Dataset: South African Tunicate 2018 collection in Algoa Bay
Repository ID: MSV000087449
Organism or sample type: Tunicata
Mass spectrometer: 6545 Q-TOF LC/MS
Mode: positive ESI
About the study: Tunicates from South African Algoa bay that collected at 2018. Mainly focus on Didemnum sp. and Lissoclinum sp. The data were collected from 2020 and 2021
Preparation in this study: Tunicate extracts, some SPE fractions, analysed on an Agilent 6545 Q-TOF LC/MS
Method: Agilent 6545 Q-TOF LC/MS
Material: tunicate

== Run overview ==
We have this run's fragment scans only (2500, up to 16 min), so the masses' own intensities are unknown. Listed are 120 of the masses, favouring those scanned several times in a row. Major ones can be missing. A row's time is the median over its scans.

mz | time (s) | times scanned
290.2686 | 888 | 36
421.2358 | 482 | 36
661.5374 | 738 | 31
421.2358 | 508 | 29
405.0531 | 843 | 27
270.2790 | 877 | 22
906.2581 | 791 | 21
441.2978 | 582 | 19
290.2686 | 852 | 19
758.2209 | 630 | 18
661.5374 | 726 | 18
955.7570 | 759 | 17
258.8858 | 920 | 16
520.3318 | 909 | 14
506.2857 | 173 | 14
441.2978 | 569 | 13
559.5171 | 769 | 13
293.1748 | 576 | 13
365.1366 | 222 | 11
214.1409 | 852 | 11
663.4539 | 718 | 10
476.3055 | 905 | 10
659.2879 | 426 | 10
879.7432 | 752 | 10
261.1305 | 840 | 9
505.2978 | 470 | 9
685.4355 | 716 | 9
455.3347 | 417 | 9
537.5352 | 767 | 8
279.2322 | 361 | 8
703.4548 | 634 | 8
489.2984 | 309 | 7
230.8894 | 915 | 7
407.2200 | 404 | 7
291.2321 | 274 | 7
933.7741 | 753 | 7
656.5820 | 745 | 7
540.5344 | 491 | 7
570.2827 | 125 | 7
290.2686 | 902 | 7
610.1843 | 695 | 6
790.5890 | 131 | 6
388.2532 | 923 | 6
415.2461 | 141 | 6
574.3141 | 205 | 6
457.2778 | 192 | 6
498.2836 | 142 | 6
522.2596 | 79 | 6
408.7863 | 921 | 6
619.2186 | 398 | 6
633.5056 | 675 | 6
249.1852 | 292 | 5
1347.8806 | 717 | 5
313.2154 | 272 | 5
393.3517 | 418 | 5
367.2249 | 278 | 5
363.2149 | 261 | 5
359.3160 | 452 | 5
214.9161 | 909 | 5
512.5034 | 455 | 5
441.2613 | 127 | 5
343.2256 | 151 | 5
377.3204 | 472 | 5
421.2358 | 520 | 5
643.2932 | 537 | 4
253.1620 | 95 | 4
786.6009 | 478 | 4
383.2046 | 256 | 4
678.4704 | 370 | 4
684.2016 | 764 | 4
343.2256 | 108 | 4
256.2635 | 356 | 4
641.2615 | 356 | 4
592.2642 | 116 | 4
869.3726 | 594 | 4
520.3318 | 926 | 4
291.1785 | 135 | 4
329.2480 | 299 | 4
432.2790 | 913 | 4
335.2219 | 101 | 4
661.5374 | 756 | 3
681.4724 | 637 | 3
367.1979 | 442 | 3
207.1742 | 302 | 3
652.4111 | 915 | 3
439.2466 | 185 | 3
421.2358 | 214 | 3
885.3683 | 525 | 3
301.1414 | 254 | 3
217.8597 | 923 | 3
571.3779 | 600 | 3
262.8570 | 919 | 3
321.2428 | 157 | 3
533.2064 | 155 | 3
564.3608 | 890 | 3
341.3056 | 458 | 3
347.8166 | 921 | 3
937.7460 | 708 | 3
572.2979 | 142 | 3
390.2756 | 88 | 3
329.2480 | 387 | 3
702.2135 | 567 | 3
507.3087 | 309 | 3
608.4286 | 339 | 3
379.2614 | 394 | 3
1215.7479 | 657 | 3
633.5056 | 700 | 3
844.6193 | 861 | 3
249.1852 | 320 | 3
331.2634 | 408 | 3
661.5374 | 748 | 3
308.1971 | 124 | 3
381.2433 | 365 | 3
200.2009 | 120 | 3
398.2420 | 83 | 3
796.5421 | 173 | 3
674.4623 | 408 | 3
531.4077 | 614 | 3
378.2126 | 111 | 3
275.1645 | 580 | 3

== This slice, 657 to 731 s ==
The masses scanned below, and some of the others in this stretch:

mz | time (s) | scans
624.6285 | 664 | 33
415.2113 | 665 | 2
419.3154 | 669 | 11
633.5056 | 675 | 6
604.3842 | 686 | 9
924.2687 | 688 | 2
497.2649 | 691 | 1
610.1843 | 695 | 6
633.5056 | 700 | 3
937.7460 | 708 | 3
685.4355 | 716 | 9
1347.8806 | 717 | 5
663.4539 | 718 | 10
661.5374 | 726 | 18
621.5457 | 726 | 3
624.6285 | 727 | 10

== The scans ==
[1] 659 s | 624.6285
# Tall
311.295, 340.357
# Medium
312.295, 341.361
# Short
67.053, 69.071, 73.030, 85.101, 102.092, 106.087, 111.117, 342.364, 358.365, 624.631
[M+H]+ of C40H81NO3; a weak lead is 2-[2-hydroxyethyl(octadecyl)amino]ethyl octadecanoate, CCCCCCCCCCCCCCCCCCN(CCO)CCOC(=O)CCCCCCCCCCCCCCCCC or something close to it. Estimated probability 0.70.
Peak assignments:
- 67.053 C5H7+
- 85.101 C6H13+
- 102.092 C5H12NO+
- 106.087 C4H12NO2+
- 111.117 C8H15+
- 311.295 C20H39O2+
- 340.357 C22H46NO+
- 624.631 precursor

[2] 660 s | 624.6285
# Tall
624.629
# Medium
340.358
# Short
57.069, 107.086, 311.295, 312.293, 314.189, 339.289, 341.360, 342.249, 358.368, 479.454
[M+H]+ of C40H81NO3; a weak lead is 2-[2-hydroxyethyl(octadecyl)amino]ethyl octadecanoate, CCCCCCCCCCCCCCCCCCN(CCO)CCOC(=O)CCCCCCCCCCCCCCCCC or something close to it. Estimated probability 0.67. Class: Fatty Acyls.
Peak assignments:
- 57.069 C4H9+
- 107.086 C8H11+
- 311.295 C20H39O2+
- 339.289 C21H39O3+
- 340.358 C22H46NO+
- 358.368 C22H48NO2+
- 624.629 precursor

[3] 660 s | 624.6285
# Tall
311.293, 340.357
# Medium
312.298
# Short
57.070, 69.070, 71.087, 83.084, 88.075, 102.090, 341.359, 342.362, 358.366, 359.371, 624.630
Likely 2-[2-hydroxyethyl(octadecyl)amino]ethyl octadecanoate, CCCCCCCCCCCCCCCCCCN(CCO)CCOC(=O)CCCCCCCCCCCCCCCCC or a close isomer (C40H81NO3, [M+H]+). Estimated probability 0.70. Class: Fatty Acyls.
Peak assignments:
- 57.070 C4H9+
- 69.070 C5H9+
- 88.075 C4H10NO+
- 102.090 C5H12NO+
- 311.293 C20H39O2+
- 340.357 C22H46NO+
- 358.366 C22H48NO2+
- 624.630 precursor

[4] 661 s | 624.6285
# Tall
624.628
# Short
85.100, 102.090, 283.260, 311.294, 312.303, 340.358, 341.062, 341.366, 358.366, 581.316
[M+H]+ of C40H81NO3; a weak lead is 2-[2-hydroxyethyl(octadecyl)amino]ethyl octadecanoate, CCCCCCCCCCCCCCCCCCN(CCO)CCOC(=O)CCCCCCCCCCCCCCCCC or something close to it. Estimated probability 0.69. Class: Fatty Acyls.
Peak assignments:
- 311.294 C20H39O2+
- 340.358 C22H46NO+
- 358.366 C22H48NO2+
- 624.628 precursor

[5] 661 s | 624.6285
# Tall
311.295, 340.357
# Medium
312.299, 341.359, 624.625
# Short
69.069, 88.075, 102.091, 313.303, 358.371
Likely 2-[2-hydroxyethyl(octadecyl)amino]ethyl octadecanoate, CCCCCCCCCCCCCCCCCCN(CCO)CCOC(=O)CCCCCCCCCCCCCCCCC or a close isomer (C40H81NO3, [M+H]+). Estimated probability 0.70. Class: Fatty Acyls.
Peak assignments:
- 69.069 C5H9+
- 88.075 C4H10NO+
- 102.091 C5H12NO+
- 311.295 C20H39O2+
- 340.357 C22H46NO+
- 624.625 precursor

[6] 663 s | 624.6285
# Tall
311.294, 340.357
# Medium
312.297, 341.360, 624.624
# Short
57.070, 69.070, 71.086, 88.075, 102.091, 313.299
Likely 2-[2-hydroxyethyl(octadecyl)amino]ethyl octadecanoate, CCCCCCCCCCCCCCCCCCN(CCO)CCOC(=O)CCCCCCCCCCCCCCCCC or a close isomer (C40H81NO3, [M+H]+). Estimated probability 0.70.
Peak assignments:
- 57.070 C4H9+
- 69.070 C5H9+
- 71.086 C5H11+
- 88.075 C4H10NO+
- 102.091 C5H12NO+
- 311.294 C20H39O2+
- 340.357 C22H46NO+
- 624.624 precursor

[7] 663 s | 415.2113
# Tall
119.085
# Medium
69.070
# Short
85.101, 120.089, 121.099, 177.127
Tentative composition C24H31O6+. Estimated probability 0.82.
Peak assignments:
- 69.070 C5H9+
- 85.101 C6H13+
- 119.085 C9H11+
- 177.127 C12H17O+
Ranked candidates for C24H30O6 [M+H]+:
- Dimethyldibenzylidene sorbitol, Cc1ccc(C2OC3COC(c4ccc(C)c(C)c4)OC3C(C(O)CO)O2)cc1C (10%)
- CCc1ccc(C2OC3COC(c4ccc(CC)cc4)OC3C(C(O)CO)O2)cc1 (3%)
- other (87%)

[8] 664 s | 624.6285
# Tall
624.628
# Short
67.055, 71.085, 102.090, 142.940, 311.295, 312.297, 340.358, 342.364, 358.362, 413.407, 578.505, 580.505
Tentative composition C40H82NO3+. Estimated probability 0.90.
Peak assignments:
- 67.055 C5H7+
- 71.085 C5H11+
- 102.090 C5H12NO+
- 311.295 C20H39O2+
- 340.358 C22H46NO+
- 624.628 precursor
Ranked candidates for C40H81NO3 [M+H]+:
- 2-[2-hydroxyethyl(octadecyl)amino]ethyl octadecanoate, CCCCCCCCCCCCCCCCCCN(CCO)CCOC(=O)CCCCCCCCCCCCCCCCC (14%)
- other (86%)

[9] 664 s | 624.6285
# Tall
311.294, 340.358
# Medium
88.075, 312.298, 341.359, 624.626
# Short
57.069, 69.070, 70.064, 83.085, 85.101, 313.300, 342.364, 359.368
[M+H]+ of C40H81NO3; a weak lead is 2-[2-hydroxyethyl(octadecyl)amino]ethyl octadecanoate, CCCCCCCCCCCCCCCCCCN(CCO)CCOC(=O)CCCCCCCCCCCCCCCCC or something close to it. Estimated probability 0.68.
Peak assignments:
- 57.069 C4H9+
- 69.070 C5H9+
- 83.085 C6H11+
- 85.101 C6H13+
- 88.075 C4H10NO+
- 311.294 C20H39O2+
- 340.358 C22H46NO+
- 624.626 precursor

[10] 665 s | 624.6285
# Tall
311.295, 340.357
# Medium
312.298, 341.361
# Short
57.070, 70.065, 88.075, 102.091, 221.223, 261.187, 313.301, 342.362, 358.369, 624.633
Likely 2-[2-hydroxyethyl(octadecyl)amino]ethyl octadecanoate, CCCCCCCCCCCCCCCCCCN(CCO)CCOC(=O)CCCCCCCCCCCCCCCCC or a close isomer (C40H81NO3, [M+H]+). Estimated probability 0.70.
Peak assignments:
- 57.070 C4H9+
- 70.065 C4H8N+
- 88.075 C4H10NO+
- 102.091 C5H12NO+
- 311.295 C20H39O2+
- 340.357 C22H46NO+
- 358.369 C22H48NO2+
- 624.633 precursor

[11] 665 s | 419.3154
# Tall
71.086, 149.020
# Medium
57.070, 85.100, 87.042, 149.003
Composition C26H43O4+; not identified further. This scan alone may not settle the call.

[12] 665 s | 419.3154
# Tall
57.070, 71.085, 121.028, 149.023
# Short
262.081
Ion C26H43O4+, likely [M+H]+ of C26H42O4; structure open. Estimated probability 0.73.
Peak assignments:
- 57.070 C4H9+
- 71.085 C5H11+
- 121.028 C7H5O2+
- 149.023 C8H5O3+
Ranked candidates for C26H42O4 [M+H]+:
- Diisononyl phthalate, CC(C)CCCCCCOC(=O)c1ccccc1C(=O)OCCCCCCC(C)C (26%)
- Octyl decyl phthalate, CCCCCCCCCCOC(=O)c1ccccc1C(=O)OCCCCCCCC (10%)
- Dinonyl phthalate, CCCCCCCCCOC(=O)c1ccccc1C(=O)OCCCCCCCCC (7%)
- CC(C)CCCCCCCCOC(=O)c1ccccc1C(=O)OCCCCC(C)C (5%)
- CC(C)CCCCCCOC(=O)c1ccccc1C(=O)OCCC(C)CC(C)(C)C (4%)
- other (48%)

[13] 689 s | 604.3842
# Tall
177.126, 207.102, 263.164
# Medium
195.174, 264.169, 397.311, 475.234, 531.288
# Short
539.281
[M+NH4]+ of C34H50O8; best candidate, uncertain: Cc1cc(CCC(=O)OCCOCCOCCOC(=O)CCc2cc(C)c(O)c(C(C)(C)C)c2)cc(C(C)(C)C)c1O. Estimated probability 0.52. Class: Benzene and substituted derivatives.
Peak assignments:
- 195.174 C13H23O+
- 207.102 C12H15O3+
- 263.164 C16H23O3+
- 397.311 C27H41O2+
- 475.234 C26H35O8+
Ranked candidates for C34H50O8 [M+NH4]+:
- Cc1cc(CCC(=O)OCCOCCOCCOC(=O)CCc2cc(C)c(O)c(C(C)(C)C)c2)cc(C(C)(C)C)c1O (52%)
- Cc1cc(O)c(C(C)(C)C)cc1CCC(=O)OCCOCCOCCOC(=O)CCc1cc(C(C)(C)C)c(O)cc1C (5%)
- other (43%)

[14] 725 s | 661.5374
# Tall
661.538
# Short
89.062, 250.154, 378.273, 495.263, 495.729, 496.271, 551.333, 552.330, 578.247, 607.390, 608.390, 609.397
Tentative composition C39H74NaO6+. This scan alone may not settle the call.

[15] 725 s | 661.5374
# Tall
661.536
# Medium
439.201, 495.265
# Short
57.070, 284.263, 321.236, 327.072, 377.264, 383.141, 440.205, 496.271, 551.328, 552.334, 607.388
Tentative composition C39H74NaO6+.

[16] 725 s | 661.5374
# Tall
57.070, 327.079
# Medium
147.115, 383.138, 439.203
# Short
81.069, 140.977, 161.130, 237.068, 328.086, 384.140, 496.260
Tentative composition C39H74NaO6+. This scan alone may not settle the call. Estimated probability 0.74.
Peak assignments:
- 57.070 C4H9+
- 81.069 C6H9+

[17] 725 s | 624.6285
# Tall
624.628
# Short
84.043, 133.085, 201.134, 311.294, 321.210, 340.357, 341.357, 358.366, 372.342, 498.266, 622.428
Tentative composition C40H82NO3+. Estimated probability 0.84.
Peak assignments:
- 311.294 C20H39O2+
- 340.357 C22H46NO+
- 358.366 C22H48NO2+
- 624.628 precursor
Ranked candidates for C40H81NO3 [M+H]+:
- 2-[2-hydroxyethyl(octadecyl)amino]ethyl octadecanoate, CCCCCCCCCCCCCCCCCCN(CCO)CCOC(=O)CCCCCCCCCCCCCCCCC (22%)
- 2-(20-aminoicosoxy)ethyl octadecanoate, CCCCCCCCCCCCCCCCCC(=O)OCCOCCCCCCCCCCCCCCCCCCCCN (3%)
- other (75%)

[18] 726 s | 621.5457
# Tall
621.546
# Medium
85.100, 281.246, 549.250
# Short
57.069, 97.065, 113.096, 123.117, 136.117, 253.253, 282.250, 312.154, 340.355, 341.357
Tentative composition C39H73O5+.

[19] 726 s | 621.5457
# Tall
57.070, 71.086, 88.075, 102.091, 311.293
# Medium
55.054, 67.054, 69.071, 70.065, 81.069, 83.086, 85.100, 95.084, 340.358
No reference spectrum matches. No formula scored well. By mass alone: 88.075 C4H10NO+, 85.100 C6H13+, 83.086 C6H11+, 71.086 C5H11+, 70.065 C4H8N+, 69.071 C5H9+, 67.054 C5H7+, 57.070 C4H9+, 55.054 C4H7+. Commonly read as 70.065 (proline immonium), though other structures fit.

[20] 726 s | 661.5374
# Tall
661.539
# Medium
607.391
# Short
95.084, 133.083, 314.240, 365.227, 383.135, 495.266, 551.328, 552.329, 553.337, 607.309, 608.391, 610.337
Tentative composition C39H74NaO6+. This scan alone may not settle the call.

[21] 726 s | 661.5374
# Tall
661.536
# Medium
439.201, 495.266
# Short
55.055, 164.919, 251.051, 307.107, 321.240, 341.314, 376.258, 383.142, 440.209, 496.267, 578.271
Tentative composition C39H74NaO6+. This scan alone may not settle the call. Some main peaks are unassigned, so the spectrum may be mixed.

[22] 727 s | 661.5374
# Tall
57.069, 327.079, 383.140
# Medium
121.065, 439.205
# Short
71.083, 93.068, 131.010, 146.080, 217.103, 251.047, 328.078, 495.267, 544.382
Tentative composition C39H74NaO6+. This scan alone may not settle the call.

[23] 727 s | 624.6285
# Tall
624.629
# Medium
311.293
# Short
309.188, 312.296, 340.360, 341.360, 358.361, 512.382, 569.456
Composition C40H82NO3+; not identified further. This scan alone may not settle the call.

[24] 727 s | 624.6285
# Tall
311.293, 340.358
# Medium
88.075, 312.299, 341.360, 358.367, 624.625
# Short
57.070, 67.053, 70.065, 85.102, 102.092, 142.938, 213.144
Likely 2-[2-hydroxyethyl(octadecyl)amino]ethyl octadecanoate, CCCCCCCCCCCCCCCCCCN(CCO)CCOC(=O)CCCCCCCCCCCCCCCCC or a close isomer (C40H81NO3, [M+H]+). Estimated probability 0.70.
Peak assignments:
- 57.070 C4H9+
- 70.065 C4H8N+
- 88.075 C4H10NO+
- 102.092 C5H12NO+
- 311.293 C20H39O2+
- 340.358 C22H46NO+
- 358.367 C22H48NO2+
- 624.625 precursor

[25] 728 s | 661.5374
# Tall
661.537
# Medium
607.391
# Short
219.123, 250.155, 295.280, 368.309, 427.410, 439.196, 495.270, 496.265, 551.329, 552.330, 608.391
Tentative composition C39H74NaO6+. This scan alone may not settle the call.

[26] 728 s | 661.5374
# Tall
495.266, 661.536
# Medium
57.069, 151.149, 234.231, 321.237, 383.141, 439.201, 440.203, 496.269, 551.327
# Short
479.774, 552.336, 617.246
Tentative composition C39H74NaO6+. Some main peaks are unassigned, so the spectrum may be mixed.

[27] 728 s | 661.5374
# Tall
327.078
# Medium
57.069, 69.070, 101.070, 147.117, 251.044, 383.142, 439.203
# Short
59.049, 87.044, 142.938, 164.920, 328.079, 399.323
Tentative composition C39H74NaO6+. This scan alone may not settle the call.

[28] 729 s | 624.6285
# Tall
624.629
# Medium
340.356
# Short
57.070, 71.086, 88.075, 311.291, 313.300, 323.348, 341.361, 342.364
Composition C40H82NO3+; not identified further. This scan alone may not settle the call. Estimated probability 0.97.
Peak assignments:
- 57.070 C4H9+
- 71.086 C5H11+
- 88.075 C4H10NO+
- 340.356 C22H46NO+
- 624.629 precursor
Ranked candidates for C40H81NO3 [M+H]+:
- 2-[2-hydroxyethyl(octadecyl)amino]ethyl octadecanoate, CCCCCCCCCCCCCCCCCCN(CCO)CCOC(=O)CCCCCCCCCCCCCCCCC (21%)
- other (79%)

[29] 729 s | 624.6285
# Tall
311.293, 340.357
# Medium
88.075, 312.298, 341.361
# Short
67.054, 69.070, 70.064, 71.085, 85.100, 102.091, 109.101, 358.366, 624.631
Likely 2-[2-hydroxyethyl(octadecyl)amino]ethyl octadecanoate, CCCCCCCCCCCCCCCCCCN(CCO)CCOC(=O)CCCCCCCCCCCCCCCCC or a close isomer (C40H81NO3, [M+H]+). Estimated probability 0.70.
Peak assignments:
- 67.054 C5H7+
- 69.070 C5H9+
- 71.085 C5H11+
- 85.100 C6H13+
- 88.075 C4H10NO+
- 102.091 C5H12NO+
- 109.101 C8H13+
- 311.293 C20H39O2+
- 340.357 C22H46NO+
- 358.366 C22H48NO2+
- 624.631 precursor

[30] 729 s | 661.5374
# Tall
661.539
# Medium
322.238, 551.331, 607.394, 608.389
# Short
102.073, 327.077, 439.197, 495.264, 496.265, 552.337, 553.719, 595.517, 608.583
Tentative composition C39H74NaO6+. This scan alone may not settle the call.

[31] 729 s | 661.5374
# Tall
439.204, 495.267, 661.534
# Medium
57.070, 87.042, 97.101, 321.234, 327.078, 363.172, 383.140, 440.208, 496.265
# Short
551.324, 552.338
Tentative composition C39H74NaO6+. Some main peaks are unassigned, so the spectrum may be mixed.

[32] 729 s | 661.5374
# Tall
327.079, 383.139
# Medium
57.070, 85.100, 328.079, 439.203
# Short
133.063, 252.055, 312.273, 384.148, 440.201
Tentative composition C39H74NaO6+. This scan alone may not settle the call.

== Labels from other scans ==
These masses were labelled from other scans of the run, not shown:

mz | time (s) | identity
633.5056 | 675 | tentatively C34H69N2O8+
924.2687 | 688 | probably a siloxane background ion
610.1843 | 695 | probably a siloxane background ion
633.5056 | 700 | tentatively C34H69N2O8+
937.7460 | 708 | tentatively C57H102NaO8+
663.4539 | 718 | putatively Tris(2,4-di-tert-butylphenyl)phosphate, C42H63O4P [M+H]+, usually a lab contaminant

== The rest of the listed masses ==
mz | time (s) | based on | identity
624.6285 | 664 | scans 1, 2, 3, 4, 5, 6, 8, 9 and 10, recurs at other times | likely 2-[2-hydroxyethyl(octadecyl)amino]ethyl octadecanoate or an isomer, C40H81NO3 [M+H]+, usually a lab contaminant (perhaps background, or a peak's tail)
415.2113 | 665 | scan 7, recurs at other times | tentatively C24H31O6+ (perhaps background, or a peak's tail)
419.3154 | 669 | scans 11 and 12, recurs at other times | probably C26H42O4 [M+H]+ (perhaps background, or a peak's tail)
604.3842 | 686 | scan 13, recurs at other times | tentatively Cc1cc(CCC(=O)OCCOCCOCCOC(=O)CCc2cc(C)c(O)c(C(C)(C)C)c2)cc(C(C)(C)C)c1O, C34H50O8 [M+NH4]+, usually a lab contaminant (perhaps background, or a peak's tail)
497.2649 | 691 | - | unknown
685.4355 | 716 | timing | probably [M+Na]+ of the molecule that gives 663.4539 (putatively Tris(2,4-di-tert-butylphenyl)phosphate), usually a lab contaminant
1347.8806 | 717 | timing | probably [2M+Na]+ of the molecule that gives 663.4539 (putatively Tris(2,4-di-tert-butylphenyl)phosphate), usually a lab contaminant
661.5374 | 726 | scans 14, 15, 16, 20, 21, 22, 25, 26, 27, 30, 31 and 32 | tentatively C39H74NaO6+
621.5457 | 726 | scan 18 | tentatively C39H73O5+
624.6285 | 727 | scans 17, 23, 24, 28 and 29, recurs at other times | likely 2-[2-hydroxyethyl(octadecyl)amino]ethyl octadecanoate or an isomer, C40H81NO3 [M+H]+, usually a lab contaminant (perhaps background, or a peak's tail)

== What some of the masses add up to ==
- At 718 s, 3 masses probably come from one molecule, putatively Tris(2,4-di-tert-butylphenyl)phosphate (C42H63O4P), usually a lab contaminant: 663.4539 [M+H]+, 685.4355 [M+Na]+ and 1347.8806 [2M+Na]+.